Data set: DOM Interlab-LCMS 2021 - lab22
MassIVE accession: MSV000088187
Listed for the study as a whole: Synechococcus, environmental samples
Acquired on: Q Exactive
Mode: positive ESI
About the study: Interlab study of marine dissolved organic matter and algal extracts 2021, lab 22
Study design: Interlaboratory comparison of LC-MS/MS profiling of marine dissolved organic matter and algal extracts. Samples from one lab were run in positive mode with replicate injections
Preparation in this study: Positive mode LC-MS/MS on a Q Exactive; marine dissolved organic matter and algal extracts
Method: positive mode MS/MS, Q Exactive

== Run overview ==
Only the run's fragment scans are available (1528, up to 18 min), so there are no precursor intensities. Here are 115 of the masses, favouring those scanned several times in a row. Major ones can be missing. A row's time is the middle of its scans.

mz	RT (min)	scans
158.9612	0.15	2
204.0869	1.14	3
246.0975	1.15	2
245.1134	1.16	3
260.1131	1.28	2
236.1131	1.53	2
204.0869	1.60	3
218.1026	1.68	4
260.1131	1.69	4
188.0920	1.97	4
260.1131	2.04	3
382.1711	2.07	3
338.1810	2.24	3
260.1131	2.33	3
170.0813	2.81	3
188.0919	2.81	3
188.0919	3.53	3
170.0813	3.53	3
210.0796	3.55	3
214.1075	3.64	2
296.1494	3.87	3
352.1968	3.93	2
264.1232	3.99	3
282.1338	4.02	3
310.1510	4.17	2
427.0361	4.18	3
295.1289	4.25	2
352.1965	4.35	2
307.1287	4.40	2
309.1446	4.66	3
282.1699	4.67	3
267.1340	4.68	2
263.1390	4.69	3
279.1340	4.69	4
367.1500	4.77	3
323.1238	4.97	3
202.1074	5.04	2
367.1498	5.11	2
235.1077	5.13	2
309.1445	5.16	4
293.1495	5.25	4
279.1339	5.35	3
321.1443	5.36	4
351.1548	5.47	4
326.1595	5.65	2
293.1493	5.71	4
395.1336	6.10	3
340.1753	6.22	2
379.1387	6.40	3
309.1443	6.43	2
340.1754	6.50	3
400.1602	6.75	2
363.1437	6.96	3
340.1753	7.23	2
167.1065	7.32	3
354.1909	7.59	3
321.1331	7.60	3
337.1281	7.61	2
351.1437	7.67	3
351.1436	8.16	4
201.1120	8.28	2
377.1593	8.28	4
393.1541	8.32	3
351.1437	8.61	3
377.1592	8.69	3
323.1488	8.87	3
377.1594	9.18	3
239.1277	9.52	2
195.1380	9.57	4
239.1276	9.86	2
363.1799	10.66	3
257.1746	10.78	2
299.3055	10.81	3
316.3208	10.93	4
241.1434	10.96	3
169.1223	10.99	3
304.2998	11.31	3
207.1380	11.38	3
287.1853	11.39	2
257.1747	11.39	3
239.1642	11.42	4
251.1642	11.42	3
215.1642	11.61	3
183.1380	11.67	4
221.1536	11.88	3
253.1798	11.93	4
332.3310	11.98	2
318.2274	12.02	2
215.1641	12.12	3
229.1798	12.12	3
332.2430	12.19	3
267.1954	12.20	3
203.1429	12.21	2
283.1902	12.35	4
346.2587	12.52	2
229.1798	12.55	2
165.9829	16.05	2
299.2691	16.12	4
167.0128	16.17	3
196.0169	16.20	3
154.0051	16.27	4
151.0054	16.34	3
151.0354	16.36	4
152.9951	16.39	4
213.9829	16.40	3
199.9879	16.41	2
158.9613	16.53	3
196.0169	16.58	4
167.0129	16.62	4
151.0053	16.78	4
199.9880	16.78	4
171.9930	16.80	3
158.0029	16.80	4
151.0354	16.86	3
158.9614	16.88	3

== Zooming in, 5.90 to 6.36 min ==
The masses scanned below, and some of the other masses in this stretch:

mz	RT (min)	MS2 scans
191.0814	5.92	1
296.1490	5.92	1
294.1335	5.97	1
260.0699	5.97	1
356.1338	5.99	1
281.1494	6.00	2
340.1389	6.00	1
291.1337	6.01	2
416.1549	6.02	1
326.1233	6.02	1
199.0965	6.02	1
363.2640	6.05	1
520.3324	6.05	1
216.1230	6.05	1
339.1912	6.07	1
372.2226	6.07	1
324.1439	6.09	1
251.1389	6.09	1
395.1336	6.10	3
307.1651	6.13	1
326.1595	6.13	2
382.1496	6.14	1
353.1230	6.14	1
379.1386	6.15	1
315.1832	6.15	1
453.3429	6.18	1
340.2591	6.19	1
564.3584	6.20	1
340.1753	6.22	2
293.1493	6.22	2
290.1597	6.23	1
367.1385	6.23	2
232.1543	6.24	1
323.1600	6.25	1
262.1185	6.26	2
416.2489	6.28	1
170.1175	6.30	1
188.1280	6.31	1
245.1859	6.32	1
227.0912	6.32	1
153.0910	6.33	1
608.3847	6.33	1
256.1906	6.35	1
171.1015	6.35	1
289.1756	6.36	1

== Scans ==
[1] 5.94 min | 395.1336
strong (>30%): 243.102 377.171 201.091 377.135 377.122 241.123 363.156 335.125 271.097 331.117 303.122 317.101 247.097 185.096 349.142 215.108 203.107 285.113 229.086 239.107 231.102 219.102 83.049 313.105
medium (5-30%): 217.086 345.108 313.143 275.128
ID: C19H23O9+; most likely C19H22O9 as [M+H]+. No structure assigned. (p = 0.93).
Peak assignments: m/z 83.049 C5H7O+; m/z 185.096 C13H13O+; m/z 201.091 C13H13O2+ loss of C6H10O7; m/z 203.107 C13H15O2+ loss of C6H8O7; m/z 215.108 C14H15O2+ loss of C5H8O7; m/z 217.086 C13H13O3+ loss of C6H10O6; m/z 219.102 C13H15O3+ loss of C6H8O6; m/z 229.086 C14H13O3+ loss of C5H10O6; m/z 231.102 C14H15O3+ loss of C5H8O6; m/z 239.107 C16H15O2+ loss of C3H8O7; m/z 241.123 C16H17O2+ loss of C3H6O7; m/z 243.102 C15H15O3+ loss of C4H8O6; m/z 247.097 C14H15O4+ loss of C5H8O5; m/z 271.097 C16H15O4+ loss of C3H8O5; m/z 275.128 C16H19O4+ loss of C3H4O5; m/z 285.113 C17H17O4+ loss of C2H6O5; m/z 303.122 C17H19O5+ loss of C2H4O4; m/z 317.101 C17H17O6+ loss of C2H6O3; m/z 331.117 C18H19O6+ loss of CH2O2 + H2O; m/z 377.122 C19H21O8+ loss of H2O

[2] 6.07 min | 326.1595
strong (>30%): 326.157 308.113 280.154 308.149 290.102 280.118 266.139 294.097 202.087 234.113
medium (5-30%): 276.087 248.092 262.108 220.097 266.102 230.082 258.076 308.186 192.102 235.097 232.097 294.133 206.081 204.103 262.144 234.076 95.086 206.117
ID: Neutral losses: H2O to 308.149, CH2O2 to 280.154, C2H6O to 280.118, C2H4O2 to 266.139. By mass alone: 95.086 C7H11+.

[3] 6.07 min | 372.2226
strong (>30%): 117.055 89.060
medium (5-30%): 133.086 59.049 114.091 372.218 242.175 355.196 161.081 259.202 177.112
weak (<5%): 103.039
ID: The ion is C15H34NO9+. (p = 1.00).
Peak assignments: m/z 59.049 C3H7O+; m/z 89.060 C4H9O2+; m/z 103.039 C4H7O3+; m/z 117.055 C5H9O3+; m/z 133.086 C6H13O3+; m/z 161.081 C7H13O4+; m/z 177.112 C8H17O4+ loss of C7H17NO5; m/z 242.175 C13H24NO3+; m/z 355.196 C15H31O9+ loss of NH3

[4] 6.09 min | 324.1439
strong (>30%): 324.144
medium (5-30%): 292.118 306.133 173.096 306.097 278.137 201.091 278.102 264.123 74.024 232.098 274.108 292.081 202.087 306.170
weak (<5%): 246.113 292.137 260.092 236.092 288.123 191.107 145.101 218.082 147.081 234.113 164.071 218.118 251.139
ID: The ion is C16H22NO6+. (p = 1.00).
Peak assignments: m/z 74.024 C2H4NO2+; m/z 145.101 C11H13+ loss of C5H9NO6; m/z 147.081 C10H11O+ loss of C6H11NO5; m/z 164.071 C9H10NO2+ loss of C7H12O4; m/z 173.096 C12H13O+ loss of C4H9NO5; m/z 191.107 C12H15O2+ loss of C4H7NO4; m/z 201.091 C13H13O2+ loss of C3H9NO4; m/z 202.087 C12H12NO2+ loss of C4H10O4; m/z 218.082 C12H12NO3+ loss of C4H10O3; m/z 218.118 C13H16NO2+ loss of C3H6O4; m/z 232.098 C13H14NO3+ loss of C3H8O3; m/z 234.113 C13H16NO3+ loss of C3H6O3; m/z 236.092 C12H14NO4+ loss of C4H8O2; m/z 246.113 C14H16NO3+ loss of C2H6O3; m/z 260.092 C14H14NO4+; m/z 264.123 C14H18NO4+ loss of C2H4O2; m/z 274.108 C15H16NO4+; m/z 278.102 C14H16NO5+ loss of C2H6O; m/z 288.123 C16H18NO4+ loss of 2 H2O; m/z 292.118 C15H18NO5+ loss of CH4O; m/z 306.133 C16H20NO5+ loss of H2O; m/z 324.144 precursor

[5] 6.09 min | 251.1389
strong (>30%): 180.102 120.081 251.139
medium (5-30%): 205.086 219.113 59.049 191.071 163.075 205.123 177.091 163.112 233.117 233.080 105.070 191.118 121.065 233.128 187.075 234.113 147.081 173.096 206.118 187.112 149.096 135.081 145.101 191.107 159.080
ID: The ion is C13H19N2O3+. (p = 1.00).
Peak assignments: m/z 59.049 C3H7O+ loss of C10H12N2O2; m/z 105.070 C8H9+ loss of C5H10N2O3; m/z 120.081 C8H10N+ loss of C5H9NO3; m/z 121.065 C8H9O+ loss of C5H10N2O2; m/z 135.081 C9H11O+ loss of C4H8N2O2; m/z 145.101 C11H13+ loss of C2H6N2O3; m/z 147.081 C10H11O+ loss of C3H8N2O2; m/z 149.096 C10H13O+ loss of C3H6N2O2; m/z 159.080 C11H11O+ loss of C2H8N2O2; m/z 163.075 C10H11O2+ loss of C3H8N2O; m/z 163.112 C11H15O+ loss of C2H4N2O2; m/z 173.096 C12H13O+ loss of CH6N2O2; m/z 177.091 C11H13O2+ loss of C2H6N2O; m/z 180.102 C10H14NO2+ loss of C3H5NO; m/z 187.075 C12H11O2+; m/z 191.071 C11H11O3+ loss of C2H8N2; m/z 191.107 C12H15O2+ loss of CH4N2O; m/z 191.118 C11H15N2O+ loss of C2H4O2; m/z 205.086 C12H13O3+ loss of CH6N2; m/z 206.118 C12H16NO2+ loss of CH3NO; m/z 219.113 C12H15N2O2+ loss of CH4O; m/z 233.128 C13H17N2O2+ loss of H2O; m/z 234.113 C13H16NO3+ loss of NH3; m/z 251.139 precursor

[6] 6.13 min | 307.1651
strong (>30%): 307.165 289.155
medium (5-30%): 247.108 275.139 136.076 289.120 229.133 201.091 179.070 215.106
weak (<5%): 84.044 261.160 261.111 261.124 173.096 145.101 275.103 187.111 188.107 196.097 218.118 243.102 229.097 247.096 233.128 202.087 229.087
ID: C16H23N2O4+; most likely C16H22N2O4 as [M+H]+. No structure assigned. (p = 0.80).
Peak assignments: m/z 84.044 C4H6NO+; m/z 136.076 C8H10NO+ loss of C8H13NO3; m/z 145.101 C11H13+ loss of C5H10N2O4; m/z 173.096 C12H13O+ loss of C4H10N2O3; m/z 179.070 C10H11O3+ loss of C6H12N2O; m/z 187.111 C13H15O+ loss of C3H8N2O3; m/z 188.107 C12H14NO+ loss of C4H9NO3; m/z 196.097 C10H14NO3+ loss of C6H9NO; m/z 201.091 C13H13O2+ loss of C3H10N2O2; m/z 202.087 C12H12NO2+ loss of C4H11NO2; m/z 215.106 C14H15O2+ loss of C2H8N2O2; m/z 218.118 C13H16NO2+ loss of C3H7NO2; m/z 229.087 C14H13O3+; m/z 229.097 C13H13N2O2+; m/z 229.133 C14H17N2O+ loss of C2H6O3; m/z 233.128 C13H17N2O2+ loss of C3H6O2; m/z 243.102 C15H15O3+; m/z 247.096 C14H15O4+ loss of C2H8N2; m/z 247.108 C13H15N2O3+ loss of C3H8O; m/z 261.111 C15H17O4+ loss of CH6N2; m/z 261.124 C14H17N2O3+ loss of C2H6O; m/z 261.160 C15H21N2O2+ loss of CH2O2; m/z 275.139 C15H19N2O3+ loss of CH4O; m/z 289.155 C16H21N2O3+ loss of H2O; m/z 307.165 precursor

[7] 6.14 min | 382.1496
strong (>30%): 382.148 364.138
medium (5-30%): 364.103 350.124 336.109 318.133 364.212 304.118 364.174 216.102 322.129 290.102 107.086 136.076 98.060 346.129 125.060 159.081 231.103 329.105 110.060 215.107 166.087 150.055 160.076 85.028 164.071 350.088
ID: C18H24NO8+; most likely C18H23NO8 as [M+H]+. No structure assigned. (p = 0.71).
Peak assignments: m/z 85.028 C4H5O2+; m/z 98.060 C5H8NO+; m/z 107.086 C8H11+; m/z 110.060 C6H8NO+; m/z 125.060 C7H9O2+; m/z 136.076 C8H10NO+; m/z 150.055 C8H8NO2+; m/z 159.081 C11H11O+; m/z 160.076 C10H10NO+; m/z 164.071 C9H10NO2+; m/z 166.087 C9H12NO2+; m/z 215.107 C14H15O2+ loss of C4H9NO6; m/z 216.102 C13H14NO2+ loss of C5H10O6; m/z 290.102 C15H16NO5+ loss of C3H8O3; m/z 304.118 C16H18NO5+ loss of C2H6O3; m/z 318.133 C17H20NO5+ loss of CH2O2 + H2O; m/z 322.129 C16H20NO6+ loss of C2H4O2; m/z 336.109 C16H18NO7+ loss of C2H6O; m/z 346.129 C18H20NO6+ loss of 2 H2O; m/z 350.124 C17H20NO7+ loss of CH4O; m/z 364.138 C18H22NO7+ loss of H2O; m/z 382.148 precursor

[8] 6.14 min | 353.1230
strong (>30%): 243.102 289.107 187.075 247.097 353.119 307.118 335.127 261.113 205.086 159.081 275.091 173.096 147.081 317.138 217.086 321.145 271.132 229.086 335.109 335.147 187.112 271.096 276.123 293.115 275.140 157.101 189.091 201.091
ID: C17H21O8+; most likely C17H20O8 as [M+H]+. No structure assigned. (p = 0.85).
Peak assignments: m/z 147.081 C10H11O+; m/z 157.101 C12H13+ loss of C5H8O8; m/z 159.081 C11H11O+ loss of C6H10O7; m/z 173.096 C12H13O+ loss of C5H8O7; m/z 187.075 C12H11O2+ loss of C5H10O6; m/z 187.112 C13H15O+ loss of C4H6O7; m/z 189.091 C12H13O2+ loss of C5H8O6; m/z 201.091 C13H13O2+ loss of C4H8O6; m/z 205.086 C12H13O3+ loss of C5H8O5; m/z 217.086 C13H13O3+ loss of C4H8O5; m/z 229.086 C14H13O3+ loss of C3H8O5; m/z 243.102 C15H15O3+ loss of C2H6O5; m/z 247.097 C14H15O4+ loss of C3H6O4; m/z 261.113 C15H17O4+ loss of C2H4O4; m/z 271.096 C16H15O4+; m/z 275.091 C15H15O5+ loss of C2H6O3; m/z 289.107 C16H17O5+ loss of CH2O2 + H2O; m/z 307.118 C16H19O6+ loss of CH2O2; m/z 353.119 precursor

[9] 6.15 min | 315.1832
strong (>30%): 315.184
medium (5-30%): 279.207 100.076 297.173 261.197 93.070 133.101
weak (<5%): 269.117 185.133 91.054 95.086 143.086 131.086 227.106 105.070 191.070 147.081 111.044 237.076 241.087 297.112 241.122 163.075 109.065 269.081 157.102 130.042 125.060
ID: Neutral losses: H2O to 297.173, HCl to 279.207. By mass alone: 157.102 C12H13+, 143.086 C11H11+, 133.101 C10H13+, 131.086 C10H11+, 125.060 C7H9O2+, 111.044 C6H7O2+, 109.065 C7H9O+, 105.070 C8H9+, 100.076 C5H10NO+, 95.086 C7H11+, 93.070 C7H9+, 91.054 C7H7+. Often a marker: 91.054 (benzyl or tropylium); isomers are possible. Candidate ion formulas, none certain: C16H28ClN2O2+, score 0.16.

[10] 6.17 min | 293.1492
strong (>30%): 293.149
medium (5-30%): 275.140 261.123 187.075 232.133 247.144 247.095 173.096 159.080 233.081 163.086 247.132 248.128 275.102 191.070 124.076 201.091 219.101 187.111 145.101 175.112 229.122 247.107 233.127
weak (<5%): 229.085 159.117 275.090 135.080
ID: C15H21N2O4+; most likely C15H20N2O4 as [M+H]+. No structure assigned. (p = 0.84).
Peak assignments: m/z 124.076 C7H10NO+ loss of C8H11NO3; m/z 135.080 C9H11O+ loss of C6H10N2O3; m/z 145.101 C11H13+ loss of C4H8N2O4; m/z 159.080 C11H11O+ loss of C4H10N2O3; m/z 159.117 C12H15+ loss of C3H6N2O4; m/z 163.086 C9H11N2O+ loss of C6H10O3; m/z 173.096 C12H13O+ loss of C3H8N2O3; m/z 175.112 C12H15O+ loss of C3H6N2O3; m/z 187.075 C12H11O2+ loss of C3H10N2O2; m/z 187.111 C13H15O+ loss of C2H6N2O3; m/z 191.070 C11H11O3+ loss of C4H10N2O; m/z 201.091 C13H13O2+ loss of C2H8N2O2; m/z 219.101 C13H15O3+ loss of C2H6N2O; m/z 229.085 C14H13O3+; m/z 232.133 C14H18NO2+ loss of CH3NO2; m/z 233.081 C13H13O4+ loss of C2H8N2; m/z 233.127 C13H17N2O2+ loss of C2H4O2; m/z 247.107 C13H15N2O3+ loss of C2H6O; m/z 247.144 C14H19N2O2+ loss of CH2O2; m/z 248.128 C14H18NO3+ loss of CH3NO; m/z 261.123 C14H17N2O3+ loss of CH4O; m/z 275.140 C15H19N2O3+ loss of H2O; m/z 293.149 precursor

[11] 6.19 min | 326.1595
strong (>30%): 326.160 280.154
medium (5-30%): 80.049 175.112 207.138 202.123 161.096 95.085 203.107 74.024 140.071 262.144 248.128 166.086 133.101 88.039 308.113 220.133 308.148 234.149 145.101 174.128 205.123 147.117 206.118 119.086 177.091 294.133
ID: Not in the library, but it fragments like 3-Pyrrolidineacetic acid, 2-carboxy-4-[(1Z,3E,5R)-5-carboxy-1-methyl-1,3-hexadien-1-yl]-, (2S,3S,4S)- (CC(=CC=CC(C)C(=O)O)C1CNC(C(=O)O)C1CC(=O)O) offset by +14.0157 = +CH2. Likely C16H23NO6, observed as [M+H]+. Suggests one more CH2 (methylated form or homolog). The formula is firmer than the structure.
Peak assignments: m/z 80.049 C5H6N+; m/z 88.039 C3H6NO2+; m/z 95.085 C7H11+; m/z 119.086 C9H11+; m/z 133.101 C10H13+ loss of C6H11NO6; m/z 140.071 C7H10NO2+ loss of C9H14O4; m/z 145.101 C11H13+ loss of C5H11NO6; m/z 147.117 C11H15+ loss of C5H9NO6; m/z 161.096 C11H13O+ loss of C5H11NO5; m/z 166.086 C9H12NO2+ loss of C7H12O4; m/z 174.128 C12H16N+ loss of C4H8O6; m/z 175.112 C12H15O+ loss of C4H9NO5; m/z 177.091 C11H13O2+ loss of C5H11NO4; m/z 202.123 C13H16NO+ loss of C3H8O5; m/z 203.107 C13H15O2+ loss of C3H9NO4; m/z 205.123 C13H17O2+ loss of C3H7NO4; m/z 206.118 C12H16NO2+ loss of C4H8O4; m/z 207.138 C13H19O2+ loss of C3H5NO4; m/z 220.133 C13H18NO2+ loss of C3H6O4; m/z 234.149 C14H20NO2+ loss of C2H4O4; m/z 248.128 C14H18NO3+ loss of C2H6O3; m/z 262.144 C15H20NO3+ loss of CH2O2 + H2O; m/z 280.154 C15H22NO4+ loss of CH2O2; m/z 294.133 C15H20NO5+ loss of CH4O; m/z 308.148 C16H22NO5+ loss of H2O; m/z 326.160 precursor

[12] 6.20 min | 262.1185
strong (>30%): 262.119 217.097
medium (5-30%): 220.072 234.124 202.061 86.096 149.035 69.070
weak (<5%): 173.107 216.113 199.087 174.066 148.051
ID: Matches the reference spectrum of Imazapyr. Formula C13H15N3O3, ion [M+H]+, structure CC(C)C1(C)N=C(c2ncccc2C(=O)O)NC1=O. Isomers are not excluded.
Peak assignments: m/z 69.070 C5H9+ loss of C8H7N3O3; m/z 86.096 C5H12N+ loss of C8H4N2O3; m/z 148.051 C7H6N3O+ loss of C6H10O2; m/z 149.035 C7H5N2O2+ loss of C6H11NO; m/z 173.107 C11H13N2+ loss of C2H3NO3; m/z 174.066 C9H8N3O+ loss of C4H8O2; m/z 199.087 C12H11N2O+ loss of CH5NO2; m/z 202.061 C10H8N3O2+ loss of C3H8O; m/z 216.113 C12H14N3O+ loss of CH2O2; m/z 217.097 C12H13N2O2+ loss of CH3NO; m/z 220.072 C10H10N3O3+ loss of C3H6; m/z 234.124 C12H16N3O2+ loss of CO; m/z 262.119 precursor

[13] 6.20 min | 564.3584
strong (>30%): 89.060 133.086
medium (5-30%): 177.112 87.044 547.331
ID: [M+NH4]+ of C24H50O13. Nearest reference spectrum dodecaethylene glycol, OCCOCCOCCOCCOCCOCCOCCOCCOCCOCCOCCOCCO; the fit is partial, so an isomer is as likely.
Peak assignments: m/z 87.044 C4H7O2+; m/z 89.060 C4H9O2+; m/z 133.086 C6H13O3+; m/z 177.112 C8H17O4+; m/z 547.331 C24H51O13+ loss of NH3

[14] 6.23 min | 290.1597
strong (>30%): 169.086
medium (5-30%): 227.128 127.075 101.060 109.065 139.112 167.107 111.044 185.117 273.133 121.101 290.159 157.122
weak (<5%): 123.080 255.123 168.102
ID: The ion is C13H24NO6+. (p = 0.99).
Peak assignments: m/z 101.060 C5H9O2+ loss of C8H15NO4; m/z 109.065 C7H9O+ loss of C6H15NO5; m/z 111.044 C6H7O2+ loss of C7H17NO4; m/z 121.101 C9H13+ loss of C4H11NO6; m/z 123.080 C8H11O+ loss of C5H13NO5; m/z 127.075 C7H11O2+ loss of C6H13NO4; m/z 139.112 C9H15O+ loss of C4H9NO5; m/z 157.122 C9H17O2+ loss of C4H7NO4; m/z 167.107 C10H15O2+ loss of C3H9NO4; m/z 168.102 C9H14NO2+ loss of C4H10O4; m/z 169.086 C9H13O3+ loss of C4H11NO3; m/z 185.117 C10H17O3+ loss of C3H7NO3; m/z 227.128 C12H19O4+ loss of CH5NO2; m/z 255.123 C13H19O5+ loss of H2O + NH3; m/z 273.133 C13H21O6+ loss of NH3; m/z 290.159 precursor

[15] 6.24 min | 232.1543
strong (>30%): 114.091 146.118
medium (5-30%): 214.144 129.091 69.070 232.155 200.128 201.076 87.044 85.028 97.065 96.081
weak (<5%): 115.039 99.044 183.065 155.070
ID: The ion is C11H22NO4+. (p = 1.00). Likely class: Fatty Acyls.
Peak assignments: m/z 69.070 C5H9+ loss of C6H13NO4; m/z 85.028 C4H5O2+ loss of C7H17NO2; m/z 87.044 C4H7O2+ loss of C7H15NO2; m/z 96.081 C6H10N+ loss of C5H12O4; m/z 97.065 C6H9O+ loss of C5H13NO3; m/z 99.044 C5H7O2+ loss of C6H15NO2; m/z 114.091 C6H12NO+ loss of C5H10O3; m/z 115.039 C5H7O3+ loss of C6H15NO; m/z 129.091 C7H13O2+ loss of C4H9NO2; m/z 146.118 C7H16NO2+ loss of C4H6O2; m/z 155.070 C8H11O3+; m/z 200.128 C10H18NO3+ loss of CH4O; m/z 214.144 C11H20NO3+ loss of H2O; m/z 232.155 precursor

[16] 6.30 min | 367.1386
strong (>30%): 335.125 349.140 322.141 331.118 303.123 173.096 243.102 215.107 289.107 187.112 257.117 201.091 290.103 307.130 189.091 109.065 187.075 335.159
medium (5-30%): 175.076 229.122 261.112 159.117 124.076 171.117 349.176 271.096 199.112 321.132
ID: C18H23O8+; most likely C18H22O8 as [M+H]+. No structure assigned. (p = 0.83).
Peak assignments: m/z 109.065 C7H9O+; m/z 159.117 C12H15+; m/z 171.117 C13H15+ loss of C5H8O8; m/z 173.096 C12H13O+ loss of C6H10O7; m/z 175.076 C11H11O2+ loss of C7H12O6; m/z 187.075 C12H11O2+ loss of C6H12O6; m/z 187.112 C13H15O+ loss of C5H8O7; m/z 189.091 C12H13O2+ loss of C6H10O6; m/z 199.112 C14H15O+ loss of C4H8O7; m/z 201.091 C13H13O2+ loss of C5H10O6; m/z 215.107 C14H15O2+ loss of C4H8O6; m/z 229.122 C15H17O2+ loss of C3H6O6; m/z 243.102 C15H15O3+ loss of C3H8O5; m/z 257.117 C16H17O3+ loss of C2H6O5; m/z 261.112 C15H17O4+ loss of C3H6O4; m/z 271.096 C16H15O4+; m/z 289.107 C16H17O5+ loss of C2H6O3; m/z 303.123 C17H19O5+ loss of CH2O2 + H2O; m/z 322.141 C17H22O6+•; m/z 331.118 C18H19O6+ loss of 2 H2O
Candidates for C18H22O8 [M+H]+, with the chance of each: CC(O)C1OC(=O)CC2=C1C(O)C1OC(=O)C3(C)C(O)C4OC4C2(C)C13 (7%); CCC1OC(=O)C=C2C3(C)C(O)C(O)C(O)C4(C)C(=O)OC(C43)C3OC213 (in silico) (3%); something else (90%)

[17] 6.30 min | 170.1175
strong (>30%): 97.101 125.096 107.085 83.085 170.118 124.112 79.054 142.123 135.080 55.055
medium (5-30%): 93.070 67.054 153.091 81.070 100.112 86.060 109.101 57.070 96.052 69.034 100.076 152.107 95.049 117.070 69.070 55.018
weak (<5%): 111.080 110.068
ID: The ion is C9H16NO2+. (p = 1.00).
Peak assignments: m/z 55.018 C3H3O+ loss of C6H13NO; m/z 55.055 C4H7+ loss of C5H9NO2; m/z 57.070 C4H9+ loss of C5H7NO2; m/z 67.054 C5H7+ loss of C4H9NO2; m/z 69.034 C4H5O+ loss of C5H11NO; m/z 69.070 C5H9+ loss of C4H7NO2; m/z 79.054 C6H7+ loss of C3H9NO2; m/z 81.070 C6H9+ loss of C3H7NO2; m/z 83.085 C6H11+ loss of C3H5NO2; m/z 86.060 C4H8NO+ loss of C5H8O; m/z 93.070 C7H9+ loss of C2H7NO2; m/z 95.049 C6H7O+ loss of C3H9NO; m/z 97.101 C7H13+ loss of C2H3NO2; m/z 100.076 C5H10NO+ loss of C4H6O; m/z 100.112 C6H14N+ loss of C3H2O2; m/z 107.085 C8H11+ loss of CH5NO2; m/z 109.101 C8H13+ loss of CH3NO2; m/z 111.080 C7H11O+ loss of C2H5NO; m/z 117.070 C9H9+ loss of 2 H2O + NH3; m/z 124.112 C8H14N+ loss of CH2O2; m/z 125.096 C8H13O+ loss of CH3NO; m/z 135.080 C9H11O+ loss of H2O + NH3; m/z 142.123 C8H16NO+ loss of CO; m/z 152.107 C9H14NO+ loss of H2O; m/z 153.091 C9H13O2+ loss of NH3; m/z 170.118 precursor

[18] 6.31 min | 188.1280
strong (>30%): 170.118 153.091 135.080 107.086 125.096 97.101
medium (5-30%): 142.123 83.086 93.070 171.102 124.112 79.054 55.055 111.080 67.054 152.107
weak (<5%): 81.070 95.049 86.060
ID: Tentatively 9-amino-9-oxononanoic acid, NC(=O)CCCCCCCC(=O)O (C9H17NO3, [M+H]+). (p = 0.53).
Peak assignments: m/z 55.055 C4H7+ loss of C5H11NO3; m/z 67.054 C5H7+ loss of C4H11NO3; m/z 79.054 C6H7+; m/z 81.070 C6H9+ loss of C3H9NO3; m/z 83.086 C6H11+ loss of C3H7NO3; m/z 86.060 C4H8NO+ loss of C5H10O2; m/z 93.070 C7H9+; m/z 95.049 C6H7O+; m/z 97.101 C7H13+ loss of C2H5NO3; m/z 107.086 C8H11+; m/z 111.080 C7H11O+ loss of C2H7NO2; m/z 124.112 C8H14N+ loss of CH2O2 + H2O; m/z 125.096 C8H13O+ loss of CH5NO2; m/z 135.080 C9H11O+ loss of 2 H2O + NH3; m/z 142.123 C8H16NO+ loss of CH2O2; m/z 152.107 C9H14NO+ loss of 2 H2O; m/z 153.091 C9H13O2+ loss of H2O + NH3; m/z 170.118 C9H16NO2+ loss of H2O; m/z 171.102 C9H15O3+ loss of NH3
Candidates for C9H17NO3 [M+H]+, with the chance of each: 9-amino-9-oxononanoic acid, NC(=O)CCCCCCCC(=O)O (53%); 8-amino-7-oxononanoic acid, CC(N)C(=O)CCCCCC(=O)O (7%); 8-amino-2-methyl-8-oxooctanoic acid, CC(CCCCCC(N)=O)C(=O)O (5%); something else (35%)

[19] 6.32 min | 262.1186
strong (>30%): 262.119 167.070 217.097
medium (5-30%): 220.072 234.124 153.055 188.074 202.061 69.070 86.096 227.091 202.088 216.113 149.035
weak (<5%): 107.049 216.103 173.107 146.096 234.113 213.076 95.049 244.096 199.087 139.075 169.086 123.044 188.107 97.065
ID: [M+H]+ of C13H15N3O3; probably Imazapyr, CC(C)C1(C)NC(c2ncccc2C(=O)O)=NC1=O or a near isomer. (p = 0.77).
Peak assignments: m/z 69.070 C5H9+ loss of C8H7N3O3; m/z 86.096 C5H12N+ loss of C8H4N2O3; m/z 95.049 C6H7O+ loss of C7H9N3O2; m/z 97.065 C6H9O+ loss of C7H7N3O2; m/z 107.049 C7H7O+ loss of C6H9N3O2; m/z 123.044 C7H7O2+ loss of C6H9N3O; m/z 139.075 C8H11O2+ loss of C5H5N3O; m/z 146.096 C10H12N+ loss of C3H4N2O3; m/z 149.035 C7H5N2O2+ loss of C6H11NO; m/z 153.055 C8H9O3+ loss of C5H7N3; m/z 167.070 C9H11O3+ loss of C4H5N3; m/z 169.086 C9H13O3+ loss of C4H3N3; m/z 173.107 C11H13N2+ loss of C2H3NO3; m/z 188.107 C12H14NO+ loss of CH2N2O2; m/z 199.087 C12H11N2O+ loss of CH5NO2; m/z 202.061 C10H8N3O2+ loss of C3H8O; m/z 216.113 C12H14N3O+ loss of CH2O2; m/z 217.097 C12H13N2O2+ loss of CH3NO; m/z 220.072 C10H10N3O3+ loss of C3H6; m/z 234.124 C12H16N3O2+ loss of CO; m/z 262.119 precursor
Candidates for C13H15N3O3 [M+H]+, with the chance of each: Imazapyr, CC(C)C1(C)NC(c2ncccc2C(=O)O)=NC1=O (25%); something else (75%)

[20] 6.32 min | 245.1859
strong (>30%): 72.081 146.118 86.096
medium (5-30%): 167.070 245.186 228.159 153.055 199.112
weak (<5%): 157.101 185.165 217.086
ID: C12H25N2O3+; most likely C12H24N2O3 as [M+H]+. No structure assigned. (p = 0.98).
Peak assignments: m/z 72.081 C4H10N+ loss of C8H15NO3; m/z 86.096 C5H12N+ loss of C7H13NO3; m/z 146.118 C7H16NO2+ loss of C5H9NO; m/z 185.165 C10H21N2O+ loss of C2H4O2; m/z 228.159 C12H22NO3+ loss of NH3; m/z 245.186 precursor
Candidates for C12H24N2O3 [M+H]+, with the chance of each: COC(=O)C(CC(C)C)NC(=O)C(N)C(C)C (19%); something else (81%)

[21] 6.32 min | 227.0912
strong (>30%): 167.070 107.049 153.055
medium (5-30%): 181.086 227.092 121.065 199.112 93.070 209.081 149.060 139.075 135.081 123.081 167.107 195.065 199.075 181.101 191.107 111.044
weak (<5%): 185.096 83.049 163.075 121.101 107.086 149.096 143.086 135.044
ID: The ion is C11H15O5+. (p = 1.00).
Peak assignments: m/z 83.049 C5H7O+ loss of C6H8O4; m/z 93.070 C7H9+ loss of C4H6O5; m/z 107.049 C7H7O+ loss of C4H8O4; m/z 107.086 C8H11+ loss of C3H4O5; m/z 111.044 C6H7O2+ loss of C5H8O3; m/z 121.065 C8H9O+ loss of C3H6O4; m/z 121.101 C9H13+ loss of C2H2O5; m/z 123.081 C8H11O+ loss of C3H4O4; m/z 135.044 C8H7O2+ loss of C3H8O3; m/z 135.081 C9H11O+ loss of C2H4O4; m/z 139.075 C8H11O2+ loss of C3H4O3; m/z 149.060 C9H9O2+ loss of C2H6O3; m/z 149.096 C10H13O+ loss of CH2O4; m/z 153.055 C8H9O3+ loss of C3H6O2; m/z 163.075 C10H11O2+ loss of CH2O2 + H2O; m/z 167.070 C9H11O3+ loss of C2H4O2; m/z 181.086 C10H13O3+ loss of CH2O2; m/z 195.065 C10H11O4+ loss of CH4O; m/z 209.081 C11H13O4+ loss of H2O; m/z 227.092 precursor

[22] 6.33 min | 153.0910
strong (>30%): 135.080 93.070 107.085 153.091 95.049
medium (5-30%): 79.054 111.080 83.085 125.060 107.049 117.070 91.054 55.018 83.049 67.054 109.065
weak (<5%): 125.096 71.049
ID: The ion is C9H13O2+. May be an in-source fragment. (p = 1.00).
Peak assignments: m/z 55.018 C3H3O+ loss of C6H10O; m/z 67.054 C5H7+ loss of C4H6O2; m/z 71.049 C4H7O+ loss of C5H6O; m/z 79.054 C6H7+ loss of C3H6O2; m/z 83.049 C5H7O+ loss of C4H6O; m/z 83.085 C6H11+ loss of C3H2O2; m/z 91.054 C7H7+ loss of C2H6O2; m/z 93.070 C7H9+ loss of C2H4O2; m/z 95.049 C6H7O+ loss of C3H6O; m/z 107.049 C7H7O+ loss of C2H6O; m/z 107.085 C8H11+ loss of CH2O2; m/z 109.065 C7H9O+ loss of C2H4O; m/z 111.080 C7H11O+ loss of C2H2O; m/z 117.070 C9H9+ loss of 2 H2O; m/z 125.060 C7H9O2+ loss of C2H4; m/z 125.096 C8H13O+ loss of CO; m/z 135.080 C9H11O+ loss of H2O; m/z 153.091 precursor

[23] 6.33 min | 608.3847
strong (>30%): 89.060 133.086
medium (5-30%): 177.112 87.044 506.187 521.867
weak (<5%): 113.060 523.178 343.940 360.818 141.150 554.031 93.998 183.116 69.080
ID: HO-PEG13-OH, OCCOCCOCCOCCOCCOCCOCCOCCOCCOCCOCCOCCOCCO; C26H54O14, [M+NH4]+. No standard was run. (p = 0.94).
Peak assignments: m/z 87.044 C4H7O2+; m/z 89.060 C4H9O2+ (piece *CCOCCO); m/z 113.060 C6H9O2+; m/z 133.086 C6H13O3+ (piece *CCOCCOCCO); m/z 177.112 C8H17O4+ (piece *CCOCCOCCOCCO); m/z 183.116 C14H15+
Candidates for C26H54O14 [M+NH4]+, with the chance of each: HO-PEG13-OH, OCCOCCOCCOCCOCCOCCOCCOCCOCCOCCOCCOCCOCCO (94%); something else (6%)

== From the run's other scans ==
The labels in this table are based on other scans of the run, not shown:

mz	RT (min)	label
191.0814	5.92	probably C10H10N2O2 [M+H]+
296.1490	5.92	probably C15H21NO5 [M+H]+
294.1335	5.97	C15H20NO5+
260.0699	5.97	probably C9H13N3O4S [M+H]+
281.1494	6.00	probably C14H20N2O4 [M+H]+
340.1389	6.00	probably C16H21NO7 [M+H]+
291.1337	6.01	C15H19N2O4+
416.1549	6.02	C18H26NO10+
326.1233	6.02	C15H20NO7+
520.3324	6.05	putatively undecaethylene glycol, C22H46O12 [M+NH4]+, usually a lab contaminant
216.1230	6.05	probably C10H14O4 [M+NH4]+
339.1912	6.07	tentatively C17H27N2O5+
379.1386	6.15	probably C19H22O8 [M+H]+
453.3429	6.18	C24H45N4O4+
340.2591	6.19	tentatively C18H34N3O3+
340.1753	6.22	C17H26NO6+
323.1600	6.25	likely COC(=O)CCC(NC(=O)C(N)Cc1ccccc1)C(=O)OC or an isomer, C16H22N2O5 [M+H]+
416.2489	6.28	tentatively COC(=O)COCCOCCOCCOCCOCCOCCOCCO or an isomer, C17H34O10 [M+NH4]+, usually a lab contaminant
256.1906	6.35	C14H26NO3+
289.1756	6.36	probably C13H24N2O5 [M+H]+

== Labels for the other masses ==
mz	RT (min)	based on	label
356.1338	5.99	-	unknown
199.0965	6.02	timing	probably [M+H]+ of the molecule that gives 216.1230 (C10H14O4)
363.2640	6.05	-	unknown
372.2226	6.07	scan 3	C15H34NO9+
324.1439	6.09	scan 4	C16H22NO6+
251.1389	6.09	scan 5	C13H19N2O3+
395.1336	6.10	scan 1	probably C19H22O9 [M+H]+
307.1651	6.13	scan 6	probably C16H22N2O4 [M+H]+
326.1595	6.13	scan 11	probably C16H23NO6 [M+H]+
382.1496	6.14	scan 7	probably C18H23NO8 [M+H]+
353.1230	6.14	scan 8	probably C17H20O8 [M+H]+
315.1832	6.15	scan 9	unknown
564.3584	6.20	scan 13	tentatively dodecaethylene glycol or an isomer, C24H50O13 [M+NH4]+, usually a lab contaminant
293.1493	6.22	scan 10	probably C15H20N2O4 [M+H]+
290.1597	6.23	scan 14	C13H24NO6+
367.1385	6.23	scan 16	probably C18H22O8 [M+H]+
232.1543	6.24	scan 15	C11H22NO4+
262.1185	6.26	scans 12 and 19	putatively Imazapyr, C13H15N3O3 [M+H]+
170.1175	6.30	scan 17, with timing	probably [M+H-H2O]+ of the molecule that gives 188.1280 (tentatively 9-amino-9-oxononanoic acid)
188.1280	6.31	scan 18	tentatively 9-amino-9-oxononanoic acid, C9H17NO3 [M+H]+
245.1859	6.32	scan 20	probably C12H24N2O3 [M+H]+
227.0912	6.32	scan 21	C11H15O5+
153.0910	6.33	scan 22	C9H13O2+
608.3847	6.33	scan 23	HO-PEG13-OH, C26H54O14 [M+NH4]+, usually a lab contaminant
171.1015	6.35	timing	probably [M+H-NH3]+ of the molecule that gives 188.1280 (tentatively 9-amino-9-oxononanoic acid)

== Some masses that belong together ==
- At 6.05 min, 2 masses probably come from one molecule, C10H14O4: 216.1230 [M+NH4]+ and 199.0965 [M+H]+.
- At 6.31 min, 3 masses probably come from one molecule, tentatively 9-amino-9-oxononanoic acid (C9H17NO3): 188.1280 [M+H]+, 170.1175 [M+H-H2O]+ and 171.1015 [M+H-NH3]+.